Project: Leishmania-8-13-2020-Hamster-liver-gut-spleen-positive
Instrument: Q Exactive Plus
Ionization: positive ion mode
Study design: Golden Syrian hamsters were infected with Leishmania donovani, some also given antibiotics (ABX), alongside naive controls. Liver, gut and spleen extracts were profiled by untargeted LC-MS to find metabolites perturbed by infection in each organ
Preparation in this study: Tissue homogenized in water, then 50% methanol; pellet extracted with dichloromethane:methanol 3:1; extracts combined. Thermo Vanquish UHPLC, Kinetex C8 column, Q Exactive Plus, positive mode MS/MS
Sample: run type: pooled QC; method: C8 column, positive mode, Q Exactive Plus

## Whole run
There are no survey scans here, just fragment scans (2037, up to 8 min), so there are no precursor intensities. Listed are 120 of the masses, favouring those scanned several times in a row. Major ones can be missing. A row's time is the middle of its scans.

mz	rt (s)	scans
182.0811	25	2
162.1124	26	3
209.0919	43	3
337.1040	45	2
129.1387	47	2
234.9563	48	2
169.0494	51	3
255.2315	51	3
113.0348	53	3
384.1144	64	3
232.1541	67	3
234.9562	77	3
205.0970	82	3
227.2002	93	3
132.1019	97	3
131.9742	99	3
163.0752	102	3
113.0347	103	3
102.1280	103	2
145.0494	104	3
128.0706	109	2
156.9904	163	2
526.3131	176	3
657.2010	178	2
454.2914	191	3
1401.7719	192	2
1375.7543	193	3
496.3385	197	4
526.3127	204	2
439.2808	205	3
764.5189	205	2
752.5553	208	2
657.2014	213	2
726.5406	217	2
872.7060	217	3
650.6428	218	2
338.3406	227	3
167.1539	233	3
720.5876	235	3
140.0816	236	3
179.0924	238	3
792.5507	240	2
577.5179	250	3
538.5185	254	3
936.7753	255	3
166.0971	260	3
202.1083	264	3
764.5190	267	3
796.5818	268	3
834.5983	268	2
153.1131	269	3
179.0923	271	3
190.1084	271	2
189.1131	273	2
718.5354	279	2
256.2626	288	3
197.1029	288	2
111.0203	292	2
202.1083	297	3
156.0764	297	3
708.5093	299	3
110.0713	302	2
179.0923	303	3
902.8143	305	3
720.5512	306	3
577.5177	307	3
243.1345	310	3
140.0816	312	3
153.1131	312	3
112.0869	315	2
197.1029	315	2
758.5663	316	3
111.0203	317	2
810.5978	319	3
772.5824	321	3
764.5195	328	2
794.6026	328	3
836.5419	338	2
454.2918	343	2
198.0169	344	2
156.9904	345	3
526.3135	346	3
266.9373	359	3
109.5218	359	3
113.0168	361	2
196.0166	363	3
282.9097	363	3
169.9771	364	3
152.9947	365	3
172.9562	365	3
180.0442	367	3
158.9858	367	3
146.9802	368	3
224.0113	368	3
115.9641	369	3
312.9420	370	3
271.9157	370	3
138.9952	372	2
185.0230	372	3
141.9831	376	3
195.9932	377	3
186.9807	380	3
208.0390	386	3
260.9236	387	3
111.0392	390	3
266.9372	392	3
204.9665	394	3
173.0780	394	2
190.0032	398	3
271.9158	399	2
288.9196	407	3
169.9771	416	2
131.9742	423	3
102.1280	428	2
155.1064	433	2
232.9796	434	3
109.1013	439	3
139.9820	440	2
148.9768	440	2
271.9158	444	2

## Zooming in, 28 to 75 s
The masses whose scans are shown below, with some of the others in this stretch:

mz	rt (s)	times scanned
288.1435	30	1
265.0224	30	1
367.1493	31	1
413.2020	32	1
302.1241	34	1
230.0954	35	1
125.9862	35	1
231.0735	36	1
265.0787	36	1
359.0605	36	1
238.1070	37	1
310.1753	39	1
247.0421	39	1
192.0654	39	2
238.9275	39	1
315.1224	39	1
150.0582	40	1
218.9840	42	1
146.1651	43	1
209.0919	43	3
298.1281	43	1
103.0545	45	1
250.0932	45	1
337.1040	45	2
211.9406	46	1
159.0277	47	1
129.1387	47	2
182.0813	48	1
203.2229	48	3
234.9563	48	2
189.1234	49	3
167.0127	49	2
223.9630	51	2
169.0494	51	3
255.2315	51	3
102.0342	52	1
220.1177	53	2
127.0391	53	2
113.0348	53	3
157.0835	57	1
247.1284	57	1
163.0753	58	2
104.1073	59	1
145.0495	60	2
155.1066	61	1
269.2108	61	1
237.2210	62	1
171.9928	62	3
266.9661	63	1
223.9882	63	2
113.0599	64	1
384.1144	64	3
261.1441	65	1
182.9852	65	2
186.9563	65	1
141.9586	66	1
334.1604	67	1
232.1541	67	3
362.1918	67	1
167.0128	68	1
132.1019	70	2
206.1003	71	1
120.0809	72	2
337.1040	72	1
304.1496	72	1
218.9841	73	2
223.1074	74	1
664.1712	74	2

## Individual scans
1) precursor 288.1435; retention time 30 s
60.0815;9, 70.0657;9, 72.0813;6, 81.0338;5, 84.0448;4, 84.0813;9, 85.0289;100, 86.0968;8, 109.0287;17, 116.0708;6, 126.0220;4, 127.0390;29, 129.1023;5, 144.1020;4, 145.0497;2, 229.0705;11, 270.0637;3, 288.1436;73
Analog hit: CAR 5:1 | [M]+ | delta +43.9898 | +CO2. Ion formula C13H22NO6+. The formula is firmer than the structure.
Fragment ions:
60.0815 = C3H10N+
84.0813 = C5H10N+
85.0289 = C4H5O2+
127.0390 = C6H7O3+
144.1020 = C7H14NO2+
145.0497 = C6H9O4+
229.0705 = C10H13O6+
288.1436 = C13H22NO6+ (precursor)

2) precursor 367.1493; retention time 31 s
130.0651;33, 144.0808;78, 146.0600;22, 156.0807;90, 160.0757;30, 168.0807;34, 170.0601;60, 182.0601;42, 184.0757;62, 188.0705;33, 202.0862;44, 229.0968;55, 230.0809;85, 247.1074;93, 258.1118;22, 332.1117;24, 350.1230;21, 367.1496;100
C17H23N2O7+ fits the precursor's mass; [M+H]+ of C17H22N2O7. Structure not assigned.
Fragment ions:
130.0651 = C9H8N+
144.0808 = C10H10N+
146.0600 = C9H8NO+
156.0807 = C11H10N+
160.0757 = C10H10NO+
168.0807 = C12H10N+
170.0601 = C11H8NO+
182.0601 = C12H8NO+
184.0757 = C12H10NO+
188.0705 = C11H10NO2+
202.0862 = C12H12NO2+
229.0968 = C13H13N2O2+
230.0809 = C13H12NO3+
247.1074 = C13H15N2O3+
258.1118 = C15H16NO3+
350.1230 = C17H20NO7+
367.1496 = C17H23N2O7+ (precursor)

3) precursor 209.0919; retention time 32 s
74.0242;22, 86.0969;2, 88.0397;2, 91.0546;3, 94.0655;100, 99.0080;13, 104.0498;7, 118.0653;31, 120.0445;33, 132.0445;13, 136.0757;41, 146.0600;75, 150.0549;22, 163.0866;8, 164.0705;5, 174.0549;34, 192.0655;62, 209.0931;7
[M+H]+ of Kynurenine (C10H12N2O3); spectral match. Nc1ccccc1C(=O)CC(N)C(=O)O.
Fragment ions:
74.0242 = C2H4NO2+
88.0397 = C3H6NO2+
94.0655 = C6H8N+ from *c1ccccc1N
99.0080 = C4H3O3+
104.0498 = C7H6N+
118.0653 = C8H8N+
120.0445 = C7H6NO+ from *C(=O)c1ccccc1N
132.0445 = C8H6NO+
136.0757 = C8H10NO+ from *CC(=O)c1ccccc1N
146.0600 = C9H8NO+
150.0549 = C8H8NO2+
163.0866 = C9H11N2O+
164.0705 = C9H10NO2+
174.0549 = C10H8NO2+
192.0655 = C10H10NO3+
209.0931 = C10H13N2O3+ (precursor)

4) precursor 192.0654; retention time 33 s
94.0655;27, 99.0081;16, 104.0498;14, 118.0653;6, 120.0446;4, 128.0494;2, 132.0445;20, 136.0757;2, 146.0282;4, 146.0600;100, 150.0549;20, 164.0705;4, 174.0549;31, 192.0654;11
Elutes with scan 3, and the two masses fit one molecule, C10H12N2O3, as [M+H]+ there and [M+H-NH3]+ here. The ion is then C10H10NO3+.
Fragment ions:
94.0655 = C6H8N+
99.0081 = C4H3O3+
104.0498 = C7H6N+
118.0653 = C8H8N+
132.0445 = C8H6NO+
146.0600 = C9H8NO+
150.0549 = C8H8NO2+
164.0705 = C9H10NO2+
174.0549 = C10H8NO2+
192.0654 = C10H10NO3+ (precursor)

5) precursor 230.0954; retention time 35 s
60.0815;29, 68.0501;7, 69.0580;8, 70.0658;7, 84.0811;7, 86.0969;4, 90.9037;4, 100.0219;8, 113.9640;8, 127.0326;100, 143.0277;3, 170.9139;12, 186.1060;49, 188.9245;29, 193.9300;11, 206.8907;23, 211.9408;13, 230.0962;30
Tentative: Ergothioneine (C9H15N3O2S, [M+H]+), C[N+](C)(C)C(Cc1c[nH]c(=S)[nH]1)C(=O)[O-], or a close isomer.
Fragment ions:
60.0815 = C3H10N+
68.0501 = C4H6N+
100.0219 = C4H6NS+
127.0326 = C5H7N2S+
143.0277 = C5H7N2OS+
186.1060 = C8H16N3S+
230.0962 = C9H16N3O2S+ (precursor)

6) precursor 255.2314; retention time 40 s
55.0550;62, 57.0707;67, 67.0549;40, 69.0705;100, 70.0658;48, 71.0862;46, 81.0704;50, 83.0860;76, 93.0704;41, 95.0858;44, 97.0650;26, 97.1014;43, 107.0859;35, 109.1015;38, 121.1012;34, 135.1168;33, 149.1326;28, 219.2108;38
Putatively 16-hydroxypalmitic acid (C16H32O3, [M+H-H2O]+): O=C(O)CCCCCCCCCCCCCCCO Shorthand FA 16:0;O. Chain, branch and double-bond positions are not determined.
Fragment ions:
55.0550 = C4H7+
57.0707 = C4H9+
67.0549 = C5H7+
69.0705 = C5H9+
71.0862 = C5H11+
81.0704 = C6H9+
83.0860 = C6H11+
93.0704 = C7H9+
95.0858 = C7H11+
97.0650 = C6H9O+
97.1014 = C7H13+
107.0859 = C8H11+
109.1015 = C8H13+
121.1012 = C9H13+
135.1168 = C10H15+
219.2108 = C16H27+

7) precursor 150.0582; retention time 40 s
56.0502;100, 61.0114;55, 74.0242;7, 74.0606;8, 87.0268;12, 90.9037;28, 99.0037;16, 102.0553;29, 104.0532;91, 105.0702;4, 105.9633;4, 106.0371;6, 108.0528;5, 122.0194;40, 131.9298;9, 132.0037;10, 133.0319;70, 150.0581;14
Formula C5H11NO2S, ion [M+H]+. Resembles Methionine (CSCCC(N)C(=O)O) but not peak for peak; possibly an isomer.
Fragment ions:
56.0502 = C3H6N+
61.0114 = C2H5S+
74.0242 = C2H4NO2+
74.0606 = C3H8NO+
87.0268 = C4H7S+
102.0553 = C4H8NO2+
104.0532 = C4H10NS+
133.0319 = C5H9O2S+
150.0581 = C5H12NO2S+ (precursor)

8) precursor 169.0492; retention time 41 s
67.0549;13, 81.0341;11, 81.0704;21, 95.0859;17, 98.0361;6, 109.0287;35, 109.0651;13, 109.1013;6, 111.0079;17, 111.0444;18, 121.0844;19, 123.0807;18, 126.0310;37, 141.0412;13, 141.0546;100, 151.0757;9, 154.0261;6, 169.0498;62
Ion formula C8H9O4+; adduct and structure open. (p = 0.99).
Fragment ions:
67.0549 = C5H7+
81.0341 = C5H5O+
81.0704 = C6H9+
109.0287 = C6H5O2+
111.0079 = C5H3O3+
111.0444 = C6H7O2+
126.0310 = C6H6O3+•
141.0546 = C7H9O3+
169.0498 = C8H9O4+ (precursor)

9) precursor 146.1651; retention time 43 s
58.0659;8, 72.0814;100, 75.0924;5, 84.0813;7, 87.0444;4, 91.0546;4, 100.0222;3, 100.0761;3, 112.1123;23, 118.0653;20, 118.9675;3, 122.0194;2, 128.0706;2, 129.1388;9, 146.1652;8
C7H19N3, seen as [M+H]+; assigned to spermidine, NCCCCNCCCN. (p = 0.96).
Possible structures for C7H19N3 [M+H]+ (probability):
spermidine, NCCCCNCCCN: 0.96
other: 0.04
Fragment ions:
58.0659 = C3H8N+
72.0814 = C4H10N+ from *CCCCN
75.0924 = C3H11N2+
129.1388 = C7H17N2+
146.1652 = C7H20N3+ (precursor)

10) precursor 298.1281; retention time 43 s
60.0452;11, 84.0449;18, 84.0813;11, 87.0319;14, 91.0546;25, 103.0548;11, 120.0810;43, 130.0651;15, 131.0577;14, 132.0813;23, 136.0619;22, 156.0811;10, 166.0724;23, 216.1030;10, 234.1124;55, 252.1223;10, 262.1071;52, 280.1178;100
Likely formula C14H19NO6 ([M+H]+, ion C14H20NO6+). (p = 0.94).
Possible structures for C14H19NO6 [M+H]+ (probability):
O=C(O)C(Cc1ccccc1)NCC1(O)OCC(O)C1O: 0.24
O=C(O)C(Cc1ccccc1)NCC(=O)C(O)C(O)CO: 0.19
other: 0.57
Fragment ions:
60.0452 = C2H6NO+
84.0449 = C4H6NO+
84.0813 = C5H10N+
91.0546 = C7H7+
103.0548 = C8H7+
120.0810 = C8H10N+
130.0651 = C9H8N+
132.0813 = C9H10N+
156.0811 = C11H10N+
166.0724 = C5H12NO5+
216.1030 = C13H14NO2+
234.1124 = C13H16NO3+
262.1071 = C14H16NO4+
280.1178 = C14H18NO5+

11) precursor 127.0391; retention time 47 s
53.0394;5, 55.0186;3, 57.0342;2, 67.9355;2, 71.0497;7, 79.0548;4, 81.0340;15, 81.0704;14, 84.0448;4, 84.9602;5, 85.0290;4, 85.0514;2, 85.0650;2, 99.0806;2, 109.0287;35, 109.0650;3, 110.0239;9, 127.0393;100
Ion formula C6H7O3+; adduct and structure open. (p = 1.00).
Fragment ions:
53.0394 = C4H5+
55.0186 = C3H3O+
57.0342 = C3H5O+
71.0497 = C4H7O+
81.0340 = C5H5O+
85.0290 = C4H5O2+
109.0287 = C6H5O2+
127.0393 = C6H7O3+ (precursor)

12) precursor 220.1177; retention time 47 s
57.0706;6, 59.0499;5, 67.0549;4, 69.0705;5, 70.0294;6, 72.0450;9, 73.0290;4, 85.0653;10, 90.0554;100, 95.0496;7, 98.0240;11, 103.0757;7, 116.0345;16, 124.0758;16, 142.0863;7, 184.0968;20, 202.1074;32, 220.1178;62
C9H17NO5, seen as [M+H]+. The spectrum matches pantothenic acid, CC(C)(CO)C(O)C(=O)NCCC(=O)O (MSI level 2).
Fragment ions:
57.0706 = C4H9+
59.0499 = C3H7O+
67.0549 = C5H7+
69.0705 = C5H9+
70.0294 = C3H4NO+
72.0450 = C3H6NO+
73.0290 = C3H5O2+
85.0653 = C5H9O+
90.0554 = C3H8NO2+
95.0496 = C6H7O+
98.0240 = C4H4NO2+
103.0757 = C5H11O2+ from *C(O)C(C)(C)CO
116.0345 = C4H6NO3+ from *C(=O)NCCC(=O)O
124.0758 = C7H10NO+
142.0863 = C7H12NO2+
184.0968 = C9H14NO3+
202.1074 = C9H16NO4+
220.1178 = C9H18NO5+ (precursor)

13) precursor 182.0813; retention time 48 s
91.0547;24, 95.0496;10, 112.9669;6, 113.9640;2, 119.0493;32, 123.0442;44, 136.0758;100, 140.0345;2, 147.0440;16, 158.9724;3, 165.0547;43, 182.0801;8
Ion formula C9H12NO3+; adduct and structure open. (p = 1.00).
Fragment ions:
91.0547 = C7H7+
95.0496 = C6H7O+
119.0493 = C8H7O+
123.0442 = C7H7O2+
136.0758 = C8H10NO+
147.0440 = C9H7O2+
165.0547 = C9H9O3+
182.0801 = C9H12NO3+ (precursor)

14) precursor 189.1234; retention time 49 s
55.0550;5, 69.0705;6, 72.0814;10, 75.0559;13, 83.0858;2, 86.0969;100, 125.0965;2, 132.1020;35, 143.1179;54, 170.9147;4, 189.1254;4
Likely formula C8H16N2O3 ([M+H]+, ion C8H17N2O3+). (p = 0.95). Likely class: Carboxylic acids and derivatives.
Possible structures for C8H16N2O3 [M+H]+ (probability):
Gly-Ile, CCC(C)C(NC(=O)CN)C(=O)O: 0.15
Gly-Leu, CC(C)CC(NC(=O)CN)C(=O)O: 0.12
other: 0.73
Fragment ions:
55.0550 = C4H7+
69.0705 = C5H9+
72.0814 = C4H10N+
75.0559 = C2H7N2O+
86.0969 = C5H12N+
132.1020 = C6H14NO2+
143.1179 = C7H15N2O+
189.1254 = C8H17N2O3+ (precursor)

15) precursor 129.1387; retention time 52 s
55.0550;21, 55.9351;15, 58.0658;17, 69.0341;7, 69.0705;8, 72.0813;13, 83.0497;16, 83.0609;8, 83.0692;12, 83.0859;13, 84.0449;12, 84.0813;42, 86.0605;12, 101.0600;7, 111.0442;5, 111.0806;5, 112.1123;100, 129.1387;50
Appears at about the same time as scan 9, and together they fit one molecule, C7H19N3, as [M+H]+ there and [M+H-NH3]+ here. The ion is then C7H17N2+.
Fragment ions:
55.0550 = C4H7+
58.0658 = C3H8N+
69.0705 = C5H9+
72.0813 = C4H10N+
83.0859 = C6H11+
84.0813 = C5H10N+
112.1123 = C7H14N+
129.1387 = C7H17N2+ (precursor)

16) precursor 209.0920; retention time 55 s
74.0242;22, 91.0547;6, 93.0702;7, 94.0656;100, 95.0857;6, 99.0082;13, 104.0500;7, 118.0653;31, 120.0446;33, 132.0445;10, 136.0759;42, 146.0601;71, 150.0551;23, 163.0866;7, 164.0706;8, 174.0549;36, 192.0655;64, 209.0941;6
Putatively Kynurenine (C10H12N2O3, [M+H]+): Nc1ccccc1C(=O)CC(N)C(=O)O.
Fragment ions:
74.0242 = C2H4NO2+
94.0656 = C6H8N+ from *c1ccccc1N
99.0082 = C4H3O3+
104.0500 = C7H6N+
118.0653 = C8H8N+
120.0446 = C7H6NO+ from *C(=O)c1ccccc1N
132.0445 = C8H6NO+
136.0759 = C8H10NO+ from *CC(=O)c1ccccc1N
146.0601 = C9H8NO+
150.0551 = C8H8NO2+
163.0866 = C9H11N2O+
164.0706 = C9H10NO2+
174.0549 = C10H8NO2+
192.0655 = C10H10NO3+
209.0941 = C10H13N2O3+ (precursor)

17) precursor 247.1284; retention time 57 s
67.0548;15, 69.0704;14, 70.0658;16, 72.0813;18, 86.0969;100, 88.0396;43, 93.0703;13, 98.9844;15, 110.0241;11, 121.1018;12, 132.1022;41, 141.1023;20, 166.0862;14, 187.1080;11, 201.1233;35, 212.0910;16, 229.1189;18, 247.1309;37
Tentative: aspartylleucine (C10H18N2O5, [M+H]+), CC(C)CC(NC(=O)C(N)CC(=O)O)C(=O)O, or a close isomer.
Fragment ions:
69.0704 = C5H9+
70.0658 = C4H8N+
72.0813 = C4H10N+
86.0969 = C5H12N+
88.0396 = C3H6NO2+
110.0241 = C5H4NO2+
132.1022 = C6H14NO2+
141.1023 = C7H13N2O+
166.0862 = C9H12NO2+
187.1080 = C8H15N2O3+
201.1233 = C9H17N2O3+
229.1189 = C10H17N2O4+
247.1309 = C10H19N2O5+ (precursor)

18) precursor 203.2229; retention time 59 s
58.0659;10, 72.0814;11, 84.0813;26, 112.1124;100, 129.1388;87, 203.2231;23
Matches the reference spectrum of Spermine. Formula C10H26N4, ion [M+H]+, structure NCCCNCCCCNCCCN. A positional isomer or stereoisomer could give the same spectrum.
Fragment ions:
58.0659 = C3H8N+
72.0814 = C4H10N+
84.0813 = C5H10N+
129.1388 = C7H17N2+ from *CCCCNCCCN
203.2231 = C10H27N4+ (precursor)

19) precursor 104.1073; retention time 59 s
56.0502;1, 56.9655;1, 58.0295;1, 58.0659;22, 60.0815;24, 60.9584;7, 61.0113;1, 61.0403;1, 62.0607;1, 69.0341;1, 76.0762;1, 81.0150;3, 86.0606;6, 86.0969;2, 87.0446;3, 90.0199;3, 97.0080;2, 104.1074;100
Ion formula C5H14NO+; adduct and structure open. (p = 0.98).
Fragment ions:
58.0659 = C3H8N+
60.0815 = C3H10N+
62.0607 = C2H8NO+
76.0762 = C3H10NO+
86.0969 = C5H12N+
104.1074 = C5H14NO+ (precursor)

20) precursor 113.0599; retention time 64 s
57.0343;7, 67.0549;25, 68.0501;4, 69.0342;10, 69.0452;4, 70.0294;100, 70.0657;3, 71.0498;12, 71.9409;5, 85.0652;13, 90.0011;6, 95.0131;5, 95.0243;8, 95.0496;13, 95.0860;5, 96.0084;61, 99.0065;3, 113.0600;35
Likely formula C6H8O2 ([M+H]+, ion C6H9O2+).

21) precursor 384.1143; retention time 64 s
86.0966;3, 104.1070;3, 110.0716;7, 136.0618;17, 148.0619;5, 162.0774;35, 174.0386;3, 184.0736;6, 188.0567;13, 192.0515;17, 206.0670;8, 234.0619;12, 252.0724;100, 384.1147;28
Neutral formula C14H17N5O8 ([M+H]+); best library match S-N6-succinyladenosine, SMILES O=C(O)CC(Nc1ncnc2c1ncn2C1OC(CO)C(O)C1O)C(=O)O.
Fragment ions:
136.0618 = C5H6N5+ protonated adenine
148.0619 = C6H6N5+
384.1147 = C14H18N5O8+ (precursor)

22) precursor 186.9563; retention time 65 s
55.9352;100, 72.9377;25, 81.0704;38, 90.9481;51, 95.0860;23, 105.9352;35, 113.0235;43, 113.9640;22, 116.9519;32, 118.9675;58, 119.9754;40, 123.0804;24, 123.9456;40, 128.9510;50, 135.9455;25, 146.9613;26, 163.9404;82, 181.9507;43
Likely inorganic or metal-containing ion. (p = 0.80)

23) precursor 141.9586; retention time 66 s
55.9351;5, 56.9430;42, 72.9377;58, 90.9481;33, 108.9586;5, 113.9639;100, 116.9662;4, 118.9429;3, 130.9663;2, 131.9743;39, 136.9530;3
Likely inorganic or metal-containing ion. (p = 0.80)

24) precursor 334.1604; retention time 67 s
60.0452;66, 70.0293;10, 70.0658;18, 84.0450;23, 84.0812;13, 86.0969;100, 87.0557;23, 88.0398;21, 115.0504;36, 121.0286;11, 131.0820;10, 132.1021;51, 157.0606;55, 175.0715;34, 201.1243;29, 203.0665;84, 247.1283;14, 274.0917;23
[M+H]+ of C13H23N3O7; a weak lead is Ser-Asp-Ile, CCC(C)C(NC(=O)C(CC(=O)O)NC(=O)C(N)CO)C(=O)O or something close to it. (p = 0.51).
Possible structures for C13H23N3O7 [M+H]+ (probability):
Ser-Asp-Ile, CCC(C)C(NC(=O)C(CC(=O)O)NC(=O)C(N)CO)C(=O)O: 0.28
Ser-Asp-Leu, CC(C)CC(NC(=O)C(CC(=O)O)NC(=O)C(N)CO)C(=O)O: 0.07
other: 0.65
Fragment ions:
60.0452 = C2H6NO+
70.0293 = C3H4NO+
70.0658 = C4H8N+
84.0450 = C4H6NO+
84.0812 = C5H10N+
86.0969 = C5H12N+
87.0557 = C3H7N2O+
88.0398 = C3H6NO2+
115.0504 = C4H7N2O2+
121.0286 = C7H5O2+
131.0820 = C5H11N2O2+
132.1021 = C6H14NO2+
157.0606 = C6H9N2O3+
175.0715 = C6H11N2O4+
201.1243 = C9H17N2O3+
203.0665 = C7H11N2O5+
247.1283 = C10H19N2O5+
274.0917 = C11H16NO7+

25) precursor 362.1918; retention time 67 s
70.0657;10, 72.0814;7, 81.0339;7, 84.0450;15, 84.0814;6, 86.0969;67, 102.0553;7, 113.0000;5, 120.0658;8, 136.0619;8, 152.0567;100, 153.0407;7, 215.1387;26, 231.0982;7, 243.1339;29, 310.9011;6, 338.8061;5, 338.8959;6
[M+H]+ of C15H27N3O7; a weak lead is Ile-Glu-Thr, CCC(C)C(N)C(=O)NC(CCC(=O)O)C(=O)NC(C(=O)O)C(C)O or something close to it. (p = 0.52).
Possible structures for C15H27N3O7 [M+H]+ (probability):
Ile-Glu-Thr, CCC(C)C(N)C(=O)NC(CCC(=O)O)C(=O)NC(C(=O)O)C(C)O: 0.42
Leu-Glu-Thr, CC(C)CC(N)C(=O)NC(CCC(=O)O)C(=O)NC(C(=O)O)C(C)O: 0.07
other: 0.51
Fragment ions:
70.0657 = C4H8N+
72.0814 = C4H10N+
81.0339 = C5H5O+
84.0450 = C4H6NO+
84.0814 = C5H10N+
86.0969 = C5H12N+
102.0553 = C4H8NO2+
120.0658 = C4H10NO3+
152.0567 = C4H10NO5+
153.0407 = C4H9O6+
215.1387 = C10H19N2O3+
231.0982 = C9H15N2O5+
243.1339 = C11H19N2O4+

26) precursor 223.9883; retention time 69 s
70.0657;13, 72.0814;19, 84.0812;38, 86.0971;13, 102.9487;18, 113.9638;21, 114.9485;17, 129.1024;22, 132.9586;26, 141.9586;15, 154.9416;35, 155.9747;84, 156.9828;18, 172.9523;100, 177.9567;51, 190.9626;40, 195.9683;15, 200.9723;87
Likely inorganic or metal-containing ion. (p = 0.80)

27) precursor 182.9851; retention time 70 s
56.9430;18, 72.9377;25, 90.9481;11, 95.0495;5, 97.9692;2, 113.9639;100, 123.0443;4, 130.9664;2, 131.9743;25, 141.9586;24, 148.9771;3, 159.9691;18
Likely inorganic or metal-containing ion. (p = 0.80)

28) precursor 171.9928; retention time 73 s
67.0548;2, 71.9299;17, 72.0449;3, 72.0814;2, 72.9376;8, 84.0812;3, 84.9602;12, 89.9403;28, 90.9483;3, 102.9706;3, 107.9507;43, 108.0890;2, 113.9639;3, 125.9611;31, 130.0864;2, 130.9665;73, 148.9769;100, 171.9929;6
Likely inorganic or metal-containing ion. (p = 0.80)

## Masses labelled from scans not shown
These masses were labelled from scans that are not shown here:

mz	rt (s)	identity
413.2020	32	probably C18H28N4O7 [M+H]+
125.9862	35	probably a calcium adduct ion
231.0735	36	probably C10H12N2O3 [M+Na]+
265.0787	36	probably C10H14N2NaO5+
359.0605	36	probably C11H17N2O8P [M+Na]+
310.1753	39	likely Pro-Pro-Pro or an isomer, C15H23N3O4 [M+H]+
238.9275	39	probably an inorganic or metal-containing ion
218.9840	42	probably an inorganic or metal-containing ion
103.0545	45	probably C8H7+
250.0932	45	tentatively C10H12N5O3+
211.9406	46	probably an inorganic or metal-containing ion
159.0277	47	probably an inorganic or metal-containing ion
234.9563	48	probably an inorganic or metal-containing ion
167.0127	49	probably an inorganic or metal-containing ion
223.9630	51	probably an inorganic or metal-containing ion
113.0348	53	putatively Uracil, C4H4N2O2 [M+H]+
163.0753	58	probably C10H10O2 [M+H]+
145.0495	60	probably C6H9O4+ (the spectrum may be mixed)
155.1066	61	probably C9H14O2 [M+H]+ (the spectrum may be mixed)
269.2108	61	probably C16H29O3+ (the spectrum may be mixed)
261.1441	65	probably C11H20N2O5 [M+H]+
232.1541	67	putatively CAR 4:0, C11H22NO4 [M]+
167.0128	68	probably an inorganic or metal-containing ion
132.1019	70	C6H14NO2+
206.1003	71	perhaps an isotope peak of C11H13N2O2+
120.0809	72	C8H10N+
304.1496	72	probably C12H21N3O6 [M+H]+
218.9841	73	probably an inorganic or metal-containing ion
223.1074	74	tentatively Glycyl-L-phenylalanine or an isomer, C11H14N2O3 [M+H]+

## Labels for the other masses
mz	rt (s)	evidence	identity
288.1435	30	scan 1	C13H22NO6+
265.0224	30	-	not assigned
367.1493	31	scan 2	probably C17H22N2O7 [M+H]+
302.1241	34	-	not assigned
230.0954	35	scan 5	tentatively Ergothioneine or an isomer, C9H15N3O2S [M+H]+
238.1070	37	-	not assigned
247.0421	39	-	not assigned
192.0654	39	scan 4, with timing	probably [M+H-NH3]+ of the molecule that gives 209.0919 (putatively Kynurenine)
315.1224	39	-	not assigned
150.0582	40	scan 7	tentatively Methionine or an isomer, C5H11NO2S [M+H]+
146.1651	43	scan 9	spermidine, C7H19N3 [M+H]+
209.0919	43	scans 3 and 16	putatively Kynurenine, C10H12N2O3 [M+H]+
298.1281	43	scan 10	probably C14H19NO6 [M+H]+
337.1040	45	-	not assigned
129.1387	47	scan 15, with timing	probably [M+H-NH3]+ of the molecule that gives 146.1651 (spermidine)
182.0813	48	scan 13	C9H12NO3+
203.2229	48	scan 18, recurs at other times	putatively Spermine, C10H26N4 [M+H]+ (perhaps background, or a peak's tail)
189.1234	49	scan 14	probably C8H16N2O3 [M+H]+
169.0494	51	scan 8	C8H9O4+
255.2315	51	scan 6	putatively 16-hydroxypalmitic acid or an isomer, C16H32O3 [M+H-H2O]+
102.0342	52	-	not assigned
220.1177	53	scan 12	putatively pantothenic acid, C9H17NO5 [M+H]+
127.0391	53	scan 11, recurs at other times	C6H7O3+ (perhaps background, or a peak's tail)
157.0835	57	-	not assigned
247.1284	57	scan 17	tentatively aspartylleucine or an isomer, C10H18N2O5 [M+H]+
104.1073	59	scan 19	C5H14NO+
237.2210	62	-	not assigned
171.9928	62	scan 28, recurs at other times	probably an inorganic or metal-containing ion (perhaps background, or a peak's tail)
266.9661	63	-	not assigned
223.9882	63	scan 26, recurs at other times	probably an inorganic or metal-containing ion (perhaps background, or a peak's tail)
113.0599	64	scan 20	probably C6H8O2 [M+H]+
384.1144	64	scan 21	putatively S-N6-succinyladenosine, C14H17N5O8 [M+H]+
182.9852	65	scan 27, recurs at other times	probably an inorganic or metal-containing ion (perhaps background, or a peak's tail)
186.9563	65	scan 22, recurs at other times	probably an inorganic or metal-containing ion (perhaps background, or a peak's tail)
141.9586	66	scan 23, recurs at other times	probably an inorganic or metal-containing ion (perhaps background, or a peak's tail)
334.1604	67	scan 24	tentatively Ser-Asp-Ile or an isomer, C13H23N3O7 [M+H]+
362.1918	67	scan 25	tentatively Ile-Glu-Thr or an isomer, C15H27N3O7 [M+H]+
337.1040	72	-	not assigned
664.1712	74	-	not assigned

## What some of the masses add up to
- At 43 s, 2 masses probably come from one molecule, spermidine (C7H19N3): 146.1651 [M+H]+ and 129.1387 [M+H-NH3]+.
- At 43 s, 2 masses probably come from one molecule, putatively Kynurenine (C10H12N2O3): 209.0919 [M+H]+ and 192.0654 [M+H-NH3]+.